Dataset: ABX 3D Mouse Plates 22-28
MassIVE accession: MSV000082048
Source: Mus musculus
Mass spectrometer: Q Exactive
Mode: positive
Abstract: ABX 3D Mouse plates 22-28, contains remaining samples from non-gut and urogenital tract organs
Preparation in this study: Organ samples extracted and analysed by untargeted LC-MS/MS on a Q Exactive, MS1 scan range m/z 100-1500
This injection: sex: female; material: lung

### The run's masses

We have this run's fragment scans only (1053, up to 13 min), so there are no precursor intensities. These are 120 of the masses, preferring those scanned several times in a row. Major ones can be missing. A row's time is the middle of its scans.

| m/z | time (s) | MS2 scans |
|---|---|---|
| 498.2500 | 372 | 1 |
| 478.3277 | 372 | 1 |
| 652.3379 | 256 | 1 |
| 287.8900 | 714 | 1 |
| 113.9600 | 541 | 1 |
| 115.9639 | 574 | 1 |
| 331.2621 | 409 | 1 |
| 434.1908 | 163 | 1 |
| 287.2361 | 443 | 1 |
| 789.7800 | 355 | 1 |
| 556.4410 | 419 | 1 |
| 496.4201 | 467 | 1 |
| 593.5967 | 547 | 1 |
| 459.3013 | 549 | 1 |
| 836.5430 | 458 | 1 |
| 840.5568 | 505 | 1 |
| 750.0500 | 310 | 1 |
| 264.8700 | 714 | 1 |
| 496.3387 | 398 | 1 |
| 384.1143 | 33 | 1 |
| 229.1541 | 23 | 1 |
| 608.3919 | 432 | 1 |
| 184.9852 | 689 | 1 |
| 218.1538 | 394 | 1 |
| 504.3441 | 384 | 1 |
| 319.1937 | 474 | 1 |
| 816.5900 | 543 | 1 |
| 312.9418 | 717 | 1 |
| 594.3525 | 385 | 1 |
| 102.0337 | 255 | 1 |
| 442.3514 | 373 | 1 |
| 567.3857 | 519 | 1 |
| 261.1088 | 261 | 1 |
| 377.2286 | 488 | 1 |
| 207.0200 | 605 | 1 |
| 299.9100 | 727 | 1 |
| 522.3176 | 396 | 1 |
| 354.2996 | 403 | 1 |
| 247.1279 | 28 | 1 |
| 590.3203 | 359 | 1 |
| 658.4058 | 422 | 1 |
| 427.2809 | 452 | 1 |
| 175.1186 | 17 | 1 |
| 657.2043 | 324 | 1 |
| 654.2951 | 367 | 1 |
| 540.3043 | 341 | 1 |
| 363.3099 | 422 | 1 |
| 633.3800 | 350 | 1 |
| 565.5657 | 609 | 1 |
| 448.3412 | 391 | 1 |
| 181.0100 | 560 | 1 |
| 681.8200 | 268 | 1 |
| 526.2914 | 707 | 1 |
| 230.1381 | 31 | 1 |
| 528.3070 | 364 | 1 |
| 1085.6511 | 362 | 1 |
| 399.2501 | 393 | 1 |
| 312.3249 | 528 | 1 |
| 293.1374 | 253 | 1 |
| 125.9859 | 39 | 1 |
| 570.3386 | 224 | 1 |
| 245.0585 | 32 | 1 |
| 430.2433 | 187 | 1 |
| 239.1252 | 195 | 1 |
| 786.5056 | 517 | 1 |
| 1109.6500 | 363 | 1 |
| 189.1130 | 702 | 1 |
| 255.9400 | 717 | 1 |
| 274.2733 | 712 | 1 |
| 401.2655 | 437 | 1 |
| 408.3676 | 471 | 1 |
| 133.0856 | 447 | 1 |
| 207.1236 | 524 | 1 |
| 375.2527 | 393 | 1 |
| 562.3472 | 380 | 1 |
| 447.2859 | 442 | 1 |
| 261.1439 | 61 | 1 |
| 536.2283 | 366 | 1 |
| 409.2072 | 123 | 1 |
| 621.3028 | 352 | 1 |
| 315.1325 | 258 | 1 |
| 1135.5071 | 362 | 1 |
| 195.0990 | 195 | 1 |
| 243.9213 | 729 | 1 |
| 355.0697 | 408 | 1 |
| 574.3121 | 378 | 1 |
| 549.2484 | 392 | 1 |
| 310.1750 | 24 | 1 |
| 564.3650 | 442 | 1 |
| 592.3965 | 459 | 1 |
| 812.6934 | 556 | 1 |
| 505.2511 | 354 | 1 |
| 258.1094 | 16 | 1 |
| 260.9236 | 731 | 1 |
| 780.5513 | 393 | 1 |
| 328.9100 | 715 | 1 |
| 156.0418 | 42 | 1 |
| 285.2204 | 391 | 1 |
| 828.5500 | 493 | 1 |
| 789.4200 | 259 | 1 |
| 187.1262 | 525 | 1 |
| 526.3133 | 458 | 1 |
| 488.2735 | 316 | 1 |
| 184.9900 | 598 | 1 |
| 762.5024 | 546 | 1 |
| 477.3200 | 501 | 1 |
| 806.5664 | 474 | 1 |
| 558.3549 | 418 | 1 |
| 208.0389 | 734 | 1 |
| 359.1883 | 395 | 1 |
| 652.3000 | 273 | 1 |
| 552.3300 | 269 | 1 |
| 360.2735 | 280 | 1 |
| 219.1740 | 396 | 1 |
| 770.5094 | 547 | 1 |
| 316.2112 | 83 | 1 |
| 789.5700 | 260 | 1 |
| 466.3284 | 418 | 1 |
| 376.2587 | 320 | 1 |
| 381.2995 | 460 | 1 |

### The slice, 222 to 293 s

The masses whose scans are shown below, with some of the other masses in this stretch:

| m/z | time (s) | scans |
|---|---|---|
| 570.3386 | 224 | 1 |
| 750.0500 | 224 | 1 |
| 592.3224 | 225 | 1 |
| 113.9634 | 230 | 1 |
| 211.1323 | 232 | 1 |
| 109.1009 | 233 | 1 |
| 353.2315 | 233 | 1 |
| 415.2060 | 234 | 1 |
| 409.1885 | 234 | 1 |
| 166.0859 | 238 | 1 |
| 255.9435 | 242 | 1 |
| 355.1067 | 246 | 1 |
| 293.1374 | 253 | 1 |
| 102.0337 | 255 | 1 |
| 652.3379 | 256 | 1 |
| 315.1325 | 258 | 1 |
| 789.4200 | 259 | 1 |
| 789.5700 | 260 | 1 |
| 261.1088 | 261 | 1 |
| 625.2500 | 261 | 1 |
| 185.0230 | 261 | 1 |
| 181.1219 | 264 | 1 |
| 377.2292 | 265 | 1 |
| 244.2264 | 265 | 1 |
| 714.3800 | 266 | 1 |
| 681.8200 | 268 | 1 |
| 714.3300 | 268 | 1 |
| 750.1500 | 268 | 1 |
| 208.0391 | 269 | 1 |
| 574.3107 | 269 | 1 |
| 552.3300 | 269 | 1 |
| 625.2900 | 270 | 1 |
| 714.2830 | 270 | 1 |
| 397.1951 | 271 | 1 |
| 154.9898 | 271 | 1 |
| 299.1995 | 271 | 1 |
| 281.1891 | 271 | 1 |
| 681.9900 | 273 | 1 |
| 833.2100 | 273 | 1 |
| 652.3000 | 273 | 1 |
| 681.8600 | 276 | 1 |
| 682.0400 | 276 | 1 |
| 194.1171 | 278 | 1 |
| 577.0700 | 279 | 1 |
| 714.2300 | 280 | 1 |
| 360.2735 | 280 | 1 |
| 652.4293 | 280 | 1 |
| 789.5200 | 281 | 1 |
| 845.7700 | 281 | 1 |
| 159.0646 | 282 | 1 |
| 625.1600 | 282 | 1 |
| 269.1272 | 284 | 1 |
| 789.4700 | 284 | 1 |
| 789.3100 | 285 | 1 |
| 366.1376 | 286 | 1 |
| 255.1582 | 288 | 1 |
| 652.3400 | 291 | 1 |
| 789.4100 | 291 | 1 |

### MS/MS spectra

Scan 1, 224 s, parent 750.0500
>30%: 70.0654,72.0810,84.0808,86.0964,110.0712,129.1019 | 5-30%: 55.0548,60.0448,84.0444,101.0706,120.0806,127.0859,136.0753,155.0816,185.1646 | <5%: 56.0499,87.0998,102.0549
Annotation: Small ions: 155.0816 C7H11N2O2+, 136.0753 C8H10NO+, 129.1019 C6H13N2O+, 120.0806 C8H10N+, 110.0712 C5H8N3+, 101.0706 C4H9N2O+, 86.0964 C5H12N+, 84.0808 C5H10N+, 84.0444 C4H6NO+, 72.0810 C4H10N+, 70.0654 C4H8N+, 60.0448 C2H6NO+. Possible markers: 120.0806 (phenylalanine immonium), 110.0712 (histidine immonium), 86.0964 (leucine or isoleucine immonium). No formula scored well. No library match.

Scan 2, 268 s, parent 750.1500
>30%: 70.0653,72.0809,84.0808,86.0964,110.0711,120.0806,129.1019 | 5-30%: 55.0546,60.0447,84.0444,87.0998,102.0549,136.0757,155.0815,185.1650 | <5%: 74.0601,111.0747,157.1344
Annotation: Small ions: 155.0815 C7H11N2O2+, 136.0757 C8H10NO+, 129.1019 C6H13N2O+, 120.0806 C8H10N+, 110.0711 C5H8N3+, 102.0549 C4H8NO2+, 86.0964 C5H12N+, 84.0808 C5H10N+, 84.0444 C4H6NO+, 72.0809 C4H10N+, 70.0653 C4H8N+, 60.0447 C2H6NO+, 55.0546 C4H7+. Possible markers: 120.0806 (phenylalanine immonium), 110.0711 (histidine immonium), 86.0964 (leucine or isoleucine immonium). No formula scored well. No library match.

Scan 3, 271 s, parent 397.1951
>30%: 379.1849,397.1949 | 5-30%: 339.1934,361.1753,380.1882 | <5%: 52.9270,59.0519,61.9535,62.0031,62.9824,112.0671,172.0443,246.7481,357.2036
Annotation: Mass differences fit H2O to 379.1849, 2 H2O to 361.1753. Candidate ion formulas, none certain: C19H29N2O7+, score 0.67. If right, neutral C19H28N2O7, [M+H]+. If C19H29N2O7+: peaks explained: 379.1849 C19H27N2O6+, 361.1753 C19H25N2O5+. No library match.

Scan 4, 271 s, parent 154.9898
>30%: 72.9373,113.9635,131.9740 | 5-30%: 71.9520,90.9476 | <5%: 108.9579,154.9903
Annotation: Likely inorganic or metal-containing ion. Confidence 0.80.

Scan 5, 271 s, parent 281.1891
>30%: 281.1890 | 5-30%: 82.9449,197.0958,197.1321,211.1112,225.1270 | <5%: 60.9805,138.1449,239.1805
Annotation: Best ion formula, uncertain: C20H25O+. Confidence 0.77.
Ranked candidates for C20H24O [M+H]+: CC1CCC2=C3C=Cc4cc(O)ccc4C3(C)CCC21C (0.16) | CC1CCC2(C(C)C)CC1c1c(ccc3ccccc13)O2 (0.16) | none of these (0.68)
Annotated peaks: m/z 281.1890 C20H25O+ (precursor) | m/z 225.1270 C16H17O+ (C4H8 lost) | m/z 211.1112 C15H15O+ (C5H10 lost) | m/z 197.1321 C15H17+ (C5H8O lost) | m/z 197.0958 C14H13O+ (C6H12 lost)

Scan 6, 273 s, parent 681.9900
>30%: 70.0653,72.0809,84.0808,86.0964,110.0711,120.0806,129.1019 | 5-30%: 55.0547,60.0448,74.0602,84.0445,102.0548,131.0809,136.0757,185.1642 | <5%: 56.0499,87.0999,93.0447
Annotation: Small ions: 136.0757 C8H10NO+, 131.0809 C5H11N2O2+, 129.1019 C6H13N2O+, 120.0806 C8H10N+, 110.0711 C5H8N3+, 102.0548 C4H8NO2+, 86.0964 C5H12N+, 84.0808 C5H10N+, 84.0445 C4H6NO+, 74.0602 C3H8NO+, 72.0809 C4H10N+, 70.0653 C4H8N+, 60.0448 C2H6NO+, 55.0547 C4H7+. Possible markers: 120.0806 (phenylalanine immonium), 110.0711 (histidine immonium), 86.0964 (leucine or isoleucine immonium). No formula scored well. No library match.

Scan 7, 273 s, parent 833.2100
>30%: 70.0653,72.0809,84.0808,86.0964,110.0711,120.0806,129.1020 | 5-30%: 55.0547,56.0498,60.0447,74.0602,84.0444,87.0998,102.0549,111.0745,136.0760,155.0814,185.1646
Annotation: Small ions: 155.0814 C7H11N2O2+, 136.0760 C8H10NO+, 129.1020 C6H13N2O+, 120.0806 C8H10N+, 110.0711 C5H8N3+, 102.0549 C4H8NO2+, 86.0964 C5H12N+, 84.0808 C5H10N+, 84.0444 C4H6NO+, 74.0602 C3H8NO+, 72.0809 C4H10N+, 70.0653 C4H8N+, 60.0447 C2H6NO+, 56.0498 C3H6N+, 55.0547 C4H7+. Possible markers: 120.0806 (phenylalanine immonium), 110.0711 (histidine immonium), 86.0964 (leucine or isoleucine immonium). No formula scored well. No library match.

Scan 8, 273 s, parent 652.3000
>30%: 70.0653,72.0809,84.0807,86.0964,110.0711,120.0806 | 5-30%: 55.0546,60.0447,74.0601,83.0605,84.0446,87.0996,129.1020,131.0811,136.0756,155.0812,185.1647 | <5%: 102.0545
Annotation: Small ions: 155.0812 C7H11N2O2+, 136.0756 C8H10NO+, 131.0811 C5H11N2O2+, 129.1020 C6H13N2O+, 120.0806 C8H10N+, 110.0711 C5H8N3+, 86.0964 C5H12N+, 84.0807 C5H10N+, 84.0446 C4H6NO+, 83.0605 C4H7N2+, 74.0601 C3H8NO+, 72.0809 C4H10N+, 70.0653 C4H8N+, 60.0447 C2H6NO+, 55.0546 C4H7+. Possible markers: 120.0806 (phenylalanine immonium), 110.0711 (histidine immonium), 86.0964 (leucine or isoleucine immonium). Candidate ion formulas, none certain: C38H42N3O7+, score 0.17. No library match.

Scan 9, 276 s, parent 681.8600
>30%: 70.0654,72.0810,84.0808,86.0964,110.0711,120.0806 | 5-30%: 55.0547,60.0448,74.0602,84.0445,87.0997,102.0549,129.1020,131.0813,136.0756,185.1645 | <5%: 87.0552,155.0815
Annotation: Small ions: 136.0756 C8H10NO+, 131.0813 C5H11N2O2+, 129.1020 C6H13N2O+, 120.0806 C8H10N+, 110.0711 C5H8N3+, 102.0549 C4H8NO2+, 86.0964 C5H12N+, 84.0808 C5H10N+, 84.0445 C4H6NO+, 74.0602 C3H8NO+, 72.0810 C4H10N+, 70.0654 C4H8N+, 60.0448 C2H6NO+, 55.0547 C4H7+. Possible markers: 120.0806 (phenylalanine immonium), 110.0711 (histidine immonium), 86.0964 (leucine or isoleucine immonium). No formula scored well. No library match.

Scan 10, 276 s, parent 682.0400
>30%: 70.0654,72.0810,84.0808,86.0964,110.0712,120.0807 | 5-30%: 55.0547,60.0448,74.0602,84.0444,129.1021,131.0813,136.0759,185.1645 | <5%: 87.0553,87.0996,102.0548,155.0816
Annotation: Small ions: 136.0759 C8H10NO+, 131.0813 C5H11N2O2+, 129.1021 C6H13N2O+, 120.0807 C8H10N+, 110.0712 C5H8N3+, 86.0964 C5H12N+, 84.0808 C5H10N+, 84.0444 C4H6NO+, 74.0602 C3H8NO+, 72.0810 C4H10N+, 70.0654 C4H8N+, 60.0448 C2H6NO+, 55.0547 C4H7+. Possible markers: 120.0807 (phenylalanine immonium), 110.0712 (histidine immonium), 86.0964 (leucine or isoleucine immonium). No formula scored well. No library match.

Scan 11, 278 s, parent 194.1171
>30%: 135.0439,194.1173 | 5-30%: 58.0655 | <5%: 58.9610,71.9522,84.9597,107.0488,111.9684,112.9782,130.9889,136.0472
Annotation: Tentatively (4-carboxyphenyl)methyl-trimethylazanium, C[N+](C)(C)Cc1ccc(C(=O)O)cc1 (C11H16NO2, [M]+). Confidence 0.57.
Ranked candidates for C11H16NO2 [M]+: (4-carboxyphenyl)methyl-trimethylazanium, C[N+](C)(C)Cc1ccc(C(=O)O)cc1 (0.57) | (3-carboxyphenyl)methyl-trimethylazanium, C[N+](C)(C)Cc1cccc(C(=O)O)c1 (0.06) | none of these (0.37)
Annotated peaks: m/z 194.1173 C11H16NO2+ (precursor) | m/z 135.0439 C8H7O2+ (C3H9N lost) | m/z 107.0488 C7H7O+ (C4H9NO lost) | m/z 58.0655 C3H8N+

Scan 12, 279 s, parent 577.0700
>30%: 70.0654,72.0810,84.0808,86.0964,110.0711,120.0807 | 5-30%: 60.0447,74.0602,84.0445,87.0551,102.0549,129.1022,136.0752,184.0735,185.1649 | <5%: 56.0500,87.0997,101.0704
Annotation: Small ions: 136.0752 C8H10NO+, 129.1022 C6H13N2O+, 120.0807 C8H10N+, 110.0711 C5H8N3+, 102.0549 C4H8NO2+, 87.0551 C3H7N2O+, 86.0964 C5H12N+, 84.0808 C5H10N+, 84.0445 C4H6NO+, 74.0602 C3H8NO+, 72.0810 C4H10N+, 70.0654 C4H8N+, 60.0447 C2H6NO+. Possible markers: 120.0807 (phenylalanine immonium), 110.0711 (histidine immonium), 84.0808 (lysine or pipecolate immonium). No formula scored well. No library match.

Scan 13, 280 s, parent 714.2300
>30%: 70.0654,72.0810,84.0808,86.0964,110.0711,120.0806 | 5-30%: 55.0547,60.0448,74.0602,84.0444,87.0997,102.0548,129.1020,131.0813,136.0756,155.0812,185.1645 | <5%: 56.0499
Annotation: Small ions: 155.0812 C7H11N2O2+, 136.0756 C8H10NO+, 131.0813 C5H11N2O2+, 129.1020 C6H13N2O+, 120.0806 C8H10N+, 110.0711 C5H8N3+, 102.0548 C4H8NO2+, 86.0964 C5H12N+, 84.0808 C5H10N+, 84.0444 C4H6NO+, 74.0602 C3H8NO+, 72.0810 C4H10N+, 70.0654 C4H8N+, 60.0448 C2H6NO+, 55.0547 C4H7+. Possible markers: 120.0806 (phenylalanine immonium), 110.0711 (histidine immonium), 86.0964 (leucine or isoleucine immonium). Candidate ion formulas, none certain: C25H40N5O19+, score 0.14. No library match.

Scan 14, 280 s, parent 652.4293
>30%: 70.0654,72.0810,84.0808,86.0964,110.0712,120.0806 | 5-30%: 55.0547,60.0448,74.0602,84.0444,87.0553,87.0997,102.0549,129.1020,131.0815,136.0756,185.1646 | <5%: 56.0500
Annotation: Small ions: 136.0756 C8H10NO+, 131.0815 C5H11N2O2+, 129.1020 C6H13N2O+, 120.0806 C8H10N+, 110.0712 C5H8N3+, 102.0549 C4H8NO2+, 87.0553 C3H7N2O+, 86.0964 C5H12N+, 84.0808 C5H10N+, 84.0444 C4H6NO+, 74.0602 C3H8NO+, 72.0810 C4H10N+, 70.0654 C4H8N+, 60.0448 C2H6NO+, 55.0547 C4H7+. Possible markers: 120.0806 (phenylalanine immonium), 110.0712 (histidine immonium), 86.0964 (leucine or isoleucine immonium). No formula scored well. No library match.

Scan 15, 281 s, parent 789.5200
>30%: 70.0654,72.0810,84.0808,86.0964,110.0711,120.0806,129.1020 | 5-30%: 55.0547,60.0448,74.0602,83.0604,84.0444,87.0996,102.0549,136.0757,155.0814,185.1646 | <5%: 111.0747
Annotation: Small ions: 155.0814 C7H11N2O2+, 136.0757 C8H10NO+, 129.1020 C6H13N2O+, 120.0806 C8H10N+, 110.0711 C5H8N3+, 102.0549 C4H8NO2+, 86.0964 C5H12N+, 84.0808 C5H10N+, 84.0444 C4H6NO+, 83.0604 C4H7N2+, 74.0602 C3H8NO+, 72.0810 C4H10N+, 70.0654 C4H8N+, 60.0448 C2H6NO+, 55.0547 C4H7+. Possible markers: 120.0806 (phenylalanine immonium), 110.0711 (histidine immonium), 86.0964 (leucine or isoleucine immonium). No formula scored well. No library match.

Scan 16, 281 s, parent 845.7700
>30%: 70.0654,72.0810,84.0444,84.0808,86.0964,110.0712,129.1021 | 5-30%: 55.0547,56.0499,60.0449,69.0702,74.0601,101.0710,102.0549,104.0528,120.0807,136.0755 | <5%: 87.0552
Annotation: Small ions: 136.0755 C8H10NO+, 129.1021 C6H13N2O+, 120.0807 C8H10N+, 110.0712 C5H8N3+, 102.0549 C4H8NO2+, 101.0710 C4H9N2O+, 86.0964 C5H12N+, 84.0808 C5H10N+, 84.0444 C4H6NO+, 74.0601 C3H8NO+, 72.0810 C4H10N+, 70.0654 C4H8N+, 69.0702 C5H9+, 60.0449 C2H6NO+, 56.0499 C3H6N+, 55.0547 C4H7+. Possible markers: 136.0755 (tyrosine immonium), 120.0807 (phenylalanine immonium), 110.0712 (histidine immonium). No formula scored well. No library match.

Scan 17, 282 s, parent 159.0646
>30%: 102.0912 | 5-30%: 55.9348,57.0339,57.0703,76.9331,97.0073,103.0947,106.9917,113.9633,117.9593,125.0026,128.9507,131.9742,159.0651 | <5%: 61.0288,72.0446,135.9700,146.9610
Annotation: Best ion formula, uncertain: C7H11O4+. A better scan would help confirm this.

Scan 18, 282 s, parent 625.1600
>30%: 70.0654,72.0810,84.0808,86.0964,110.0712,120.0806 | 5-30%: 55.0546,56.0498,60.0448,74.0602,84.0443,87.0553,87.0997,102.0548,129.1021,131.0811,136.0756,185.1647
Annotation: Small ions: 136.0756 C8H10NO+, 131.0811 C5H11N2O2+, 129.1021 C6H13N2O+, 120.0806 C8H10N+, 110.0712 C5H8N3+, 102.0548 C4H8NO2+, 87.0553 C3H7N2O+, 86.0964 C5H12N+, 84.0808 C5H10N+, 84.0443 C4H6NO+, 74.0602 C3H8NO+, 72.0810 C4H10N+, 70.0654 C4H8N+, 60.0448 C2H6NO+, 56.0498 C3H6N+, 55.0546 C4H7+. Possible markers: 120.0806 (phenylalanine immonium), 110.0712 (histidine immonium), 86.0964 (leucine or isoleucine immonium). No formula scored well. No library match.

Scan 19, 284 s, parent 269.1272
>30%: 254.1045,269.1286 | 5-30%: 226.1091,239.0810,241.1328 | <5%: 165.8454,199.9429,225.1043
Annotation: C16H17N2O2+; most likely C16H16N2O2 as [M+H]+. No structure assigned. Confidence 0.91.
Ranked candidates for C16H16N2O2 [M+H]+: C=C1C=C(C)c2cc3c(C)cc(O)nc3c(O)c2N1C (0.14) | CC1=CC(C)N2C(=O)C3=C4C(C)=CC(C)N4C(=O)C3=C12 (0.08) | CC1=C(C)CC2=C(C1)C(=O)c1nc(C)c(C)nc1C2=O (0.08) | CC1(C)C(=O)Nc2cc3c4c([nH]c3cc21)C(=O)CCC4 (in silico) (0.03) | none of these (0.67)
Annotated peaks: m/z 269.1286 C16H17N2O2+ (precursor) | m/z 254.1045 C15H14N2O2+• | m/z 241.1328 C15H17N2O+ (CO lost) | m/z 239.0810 C14H11N2O2+ (C2H6 lost) | m/z 226.1091 C14H14N2O+•

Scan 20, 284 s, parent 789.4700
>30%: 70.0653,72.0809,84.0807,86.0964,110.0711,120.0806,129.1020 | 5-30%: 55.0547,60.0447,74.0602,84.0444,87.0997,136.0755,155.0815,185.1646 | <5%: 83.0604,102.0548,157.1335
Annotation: Small ions: 155.0815 C7H11N2O2+, 136.0755 C8H10NO+, 129.1020 C6H13N2O+, 120.0806 C8H10N+, 110.0711 C5H8N3+, 86.0964 C5H12N+, 84.0807 C5H10N+, 84.0444 C4H6NO+, 74.0602 C3H8NO+, 72.0809 C4H10N+, 70.0653 C4H8N+, 60.0447 C2H6NO+, 55.0547 C4H7+. Possible markers: 120.0806 (phenylalanine immonium), 110.0711 (histidine immonium), 86.0964 (leucine or isoleucine immonium). No formula scored well. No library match.

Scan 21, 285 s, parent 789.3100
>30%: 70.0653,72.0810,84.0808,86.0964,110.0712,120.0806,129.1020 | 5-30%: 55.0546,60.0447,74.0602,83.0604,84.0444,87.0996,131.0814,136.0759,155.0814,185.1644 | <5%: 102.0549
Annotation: Small ions: 155.0814 C7H11N2O2+, 136.0759 C8H10NO+, 131.0814 C5H11N2O2+, 129.1020 C6H13N2O+, 120.0806 C8H10N+, 110.0712 C5H8N3+, 86.0964 C5H12N+, 84.0808 C5H10N+, 84.0444 C4H6NO+, 83.0604 C4H7N2+, 74.0602 C3H8NO+, 72.0810 C4H10N+, 70.0653 C4H8N+, 60.0447 C2H6NO+, 55.0546 C4H7+. Possible markers: 120.0806 (phenylalanine immonium), 110.0712 (histidine immonium), 86.0964 (leucine or isoleucine immonium). No formula scored well. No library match.

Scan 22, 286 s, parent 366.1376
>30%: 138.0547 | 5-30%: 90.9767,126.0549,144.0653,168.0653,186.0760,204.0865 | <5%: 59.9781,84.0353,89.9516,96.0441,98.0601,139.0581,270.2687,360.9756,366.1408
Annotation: [M+H-H2O]+ of Gal.beta.1-4GlcNAc (C14H25NO11); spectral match. C1(O)C(O)C(CO)OC(OC2C(CO)OC(O)C(NC(C)=O)C2O)C1O Could also be Glycan Lacto-N-biose (CC(=O)NC1C(O)OC(CO)C(O)C1OC1OC(CO)C(O)C(O)C1O).
Annotated peaks: m/z 366.1408 C14H24NO10+ (precursor) | m/z 204.0865 C8H14NO5+ | m/z 186.0760 C8H12NO4+ | m/z 168.0653 C8H10NO3+ | m/z 144.0653 C6H10NO3+ | m/z 138.0547 C7H8NO2+ | m/z 126.0549 C6H8NO2+

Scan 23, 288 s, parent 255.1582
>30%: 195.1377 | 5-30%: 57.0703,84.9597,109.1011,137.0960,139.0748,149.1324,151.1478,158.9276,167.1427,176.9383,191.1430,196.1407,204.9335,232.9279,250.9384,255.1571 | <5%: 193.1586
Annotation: C14H23O4+; most likely C14H22O4 as [M+H]+. No structure assigned. Confidence 0.90.
Annotated peaks: m/z 255.1571 C14H23O4+ (precursor) | m/z 195.1377 C12H19O2+ (C2H4O2 lost) | m/z 193.1586 C13H21O+ (CH2O3 lost) | m/z 191.1430 C13H19O+ (CH2O2 + H2O lost) | m/z 167.1427 C11H19O+ (C3H4O3 lost) | m/z 151.1478 C11H19+ | m/z 149.1324 C11H17+ | m/z 139.0748 C8H11O2+ | m/z 137.0960 C9H13O+ | m/z 109.1011 C8H13+ | m/z 57.0703 C4H9+

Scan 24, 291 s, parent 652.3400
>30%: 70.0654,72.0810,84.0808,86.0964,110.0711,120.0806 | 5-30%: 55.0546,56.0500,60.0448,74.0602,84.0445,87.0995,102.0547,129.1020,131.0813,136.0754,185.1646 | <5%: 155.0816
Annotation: Small ions: 136.0754 C8H10NO+, 131.0813 C5H11N2O2+, 129.1020 C6H13N2O+, 120.0806 C8H10N+, 110.0711 C5H8N3+, 102.0547 C4H8NO2+, 86.0964 C5H12N+, 84.0808 C5H10N+, 84.0445 C4H6NO+, 74.0602 C3H8NO+, 72.0810 C4H10N+, 70.0654 C4H8N+, 60.0448 C2H6NO+, 56.0500 C3H6N+, 55.0546 C4H7+. Possible markers: 120.0806 (phenylalanine immonium), 110.0711 (histidine immonium), 86.0964 (leucine or isoleucine immonium). No formula scored well. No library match.

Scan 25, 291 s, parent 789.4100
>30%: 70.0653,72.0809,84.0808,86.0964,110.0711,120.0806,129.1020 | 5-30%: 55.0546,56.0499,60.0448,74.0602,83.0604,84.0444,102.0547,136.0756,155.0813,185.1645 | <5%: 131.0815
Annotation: Small ions: 155.0813 C7H11N2O2+, 136.0756 C8H10NO+, 129.1020 C6H13N2O+, 120.0806 C8H10N+, 110.0711 C5H8N3+, 102.0547 C4H8NO2+, 86.0964 C5H12N+, 84.0808 C5H10N+, 84.0444 C4H6NO+, 83.0604 C4H7N2+, 74.0602 C3H8NO+, 72.0809 C4H10N+, 70.0653 C4H8N+, 60.0448 C2H6NO+, 56.0499 C3H6N+, 55.0546 C4H7+. Possible markers: 120.0806 (phenylalanine immonium), 110.0711 (histidine immonium), 86.0964 (leucine or isoleucine immonium). No formula scored well. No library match.

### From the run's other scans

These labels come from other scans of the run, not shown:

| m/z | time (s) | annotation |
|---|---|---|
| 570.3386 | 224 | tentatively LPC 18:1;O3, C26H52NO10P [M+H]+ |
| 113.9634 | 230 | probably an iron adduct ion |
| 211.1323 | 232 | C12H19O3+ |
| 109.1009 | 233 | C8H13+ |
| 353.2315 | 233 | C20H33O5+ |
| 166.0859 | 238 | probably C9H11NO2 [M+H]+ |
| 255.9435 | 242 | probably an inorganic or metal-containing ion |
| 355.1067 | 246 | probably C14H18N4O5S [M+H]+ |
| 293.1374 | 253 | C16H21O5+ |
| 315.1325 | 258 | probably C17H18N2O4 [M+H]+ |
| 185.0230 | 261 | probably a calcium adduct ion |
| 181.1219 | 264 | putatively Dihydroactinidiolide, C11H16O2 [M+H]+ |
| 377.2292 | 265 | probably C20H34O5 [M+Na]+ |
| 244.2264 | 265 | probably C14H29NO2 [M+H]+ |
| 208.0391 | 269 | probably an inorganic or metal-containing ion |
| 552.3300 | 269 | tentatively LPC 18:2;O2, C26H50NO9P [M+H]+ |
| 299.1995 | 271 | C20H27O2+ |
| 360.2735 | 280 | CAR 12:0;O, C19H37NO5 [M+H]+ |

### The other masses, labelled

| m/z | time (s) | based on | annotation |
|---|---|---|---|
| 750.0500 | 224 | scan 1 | unknown |
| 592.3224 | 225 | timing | probably [M+Na]+ of the molecule that gives 570.3386 (tentatively LPC 18:1;O3) |
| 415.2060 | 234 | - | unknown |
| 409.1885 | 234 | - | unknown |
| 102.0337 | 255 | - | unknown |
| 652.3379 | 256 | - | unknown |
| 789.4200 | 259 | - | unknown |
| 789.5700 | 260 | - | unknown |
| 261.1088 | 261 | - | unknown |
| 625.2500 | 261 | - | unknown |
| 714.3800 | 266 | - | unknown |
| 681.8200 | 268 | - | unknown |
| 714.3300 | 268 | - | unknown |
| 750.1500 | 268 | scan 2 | unknown |
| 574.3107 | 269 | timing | probably [M+Na]+ of the molecule that gives 552.3300 (tentatively LPC 18:2;O2) |
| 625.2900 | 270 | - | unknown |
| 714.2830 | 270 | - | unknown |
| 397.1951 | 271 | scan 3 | unknown |
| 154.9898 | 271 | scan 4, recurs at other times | probably an inorganic or metal-containing ion (perhaps background, or a peak's tail) |
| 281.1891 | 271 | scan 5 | tentatively C20H25O+ |
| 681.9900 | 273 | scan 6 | unknown |
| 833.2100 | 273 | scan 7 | unknown |
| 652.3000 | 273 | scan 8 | unknown |
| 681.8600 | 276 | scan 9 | unknown |
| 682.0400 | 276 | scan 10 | unknown |
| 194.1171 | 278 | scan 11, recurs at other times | tentatively (4-carboxyphenyl)methyl-trimethylazanium, C11H16NO2 [M]+, usually a lab contaminant (perhaps background, or a peak's tail) |
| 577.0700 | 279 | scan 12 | unknown |
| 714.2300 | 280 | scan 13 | unknown |
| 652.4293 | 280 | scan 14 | unknown |
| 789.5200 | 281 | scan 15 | unknown |
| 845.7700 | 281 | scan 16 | unknown |
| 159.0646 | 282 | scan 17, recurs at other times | tentatively C7H11O4+ (perhaps background, or a peak's tail) |
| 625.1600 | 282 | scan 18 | unknown |
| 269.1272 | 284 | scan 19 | probably C16H16N2O2 [M+H]+ |
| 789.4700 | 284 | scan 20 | unknown |
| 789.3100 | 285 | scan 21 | unknown |
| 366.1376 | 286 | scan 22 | putatively Gal.beta.1-4GlcNAc or an isomer, C14H25NO11 [M+H-H2O]+ |
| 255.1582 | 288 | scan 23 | probably C14H22O4 [M+H]+ |
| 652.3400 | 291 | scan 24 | unknown |
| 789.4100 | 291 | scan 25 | unknown |

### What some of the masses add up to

- At 224 s, 2 masses probably come from one molecule, tentatively LPC 18:1;O3 (C26H52NO10P): 570.3386 [M+H]+ and 592.3224 [M+Na]+.
- At 269 s, 2 masses probably come from one molecule, tentatively LPC 18:2;O2 (C26H50NO9P): 552.3300 [M+H]+ and 574.3107 [M+Na]+.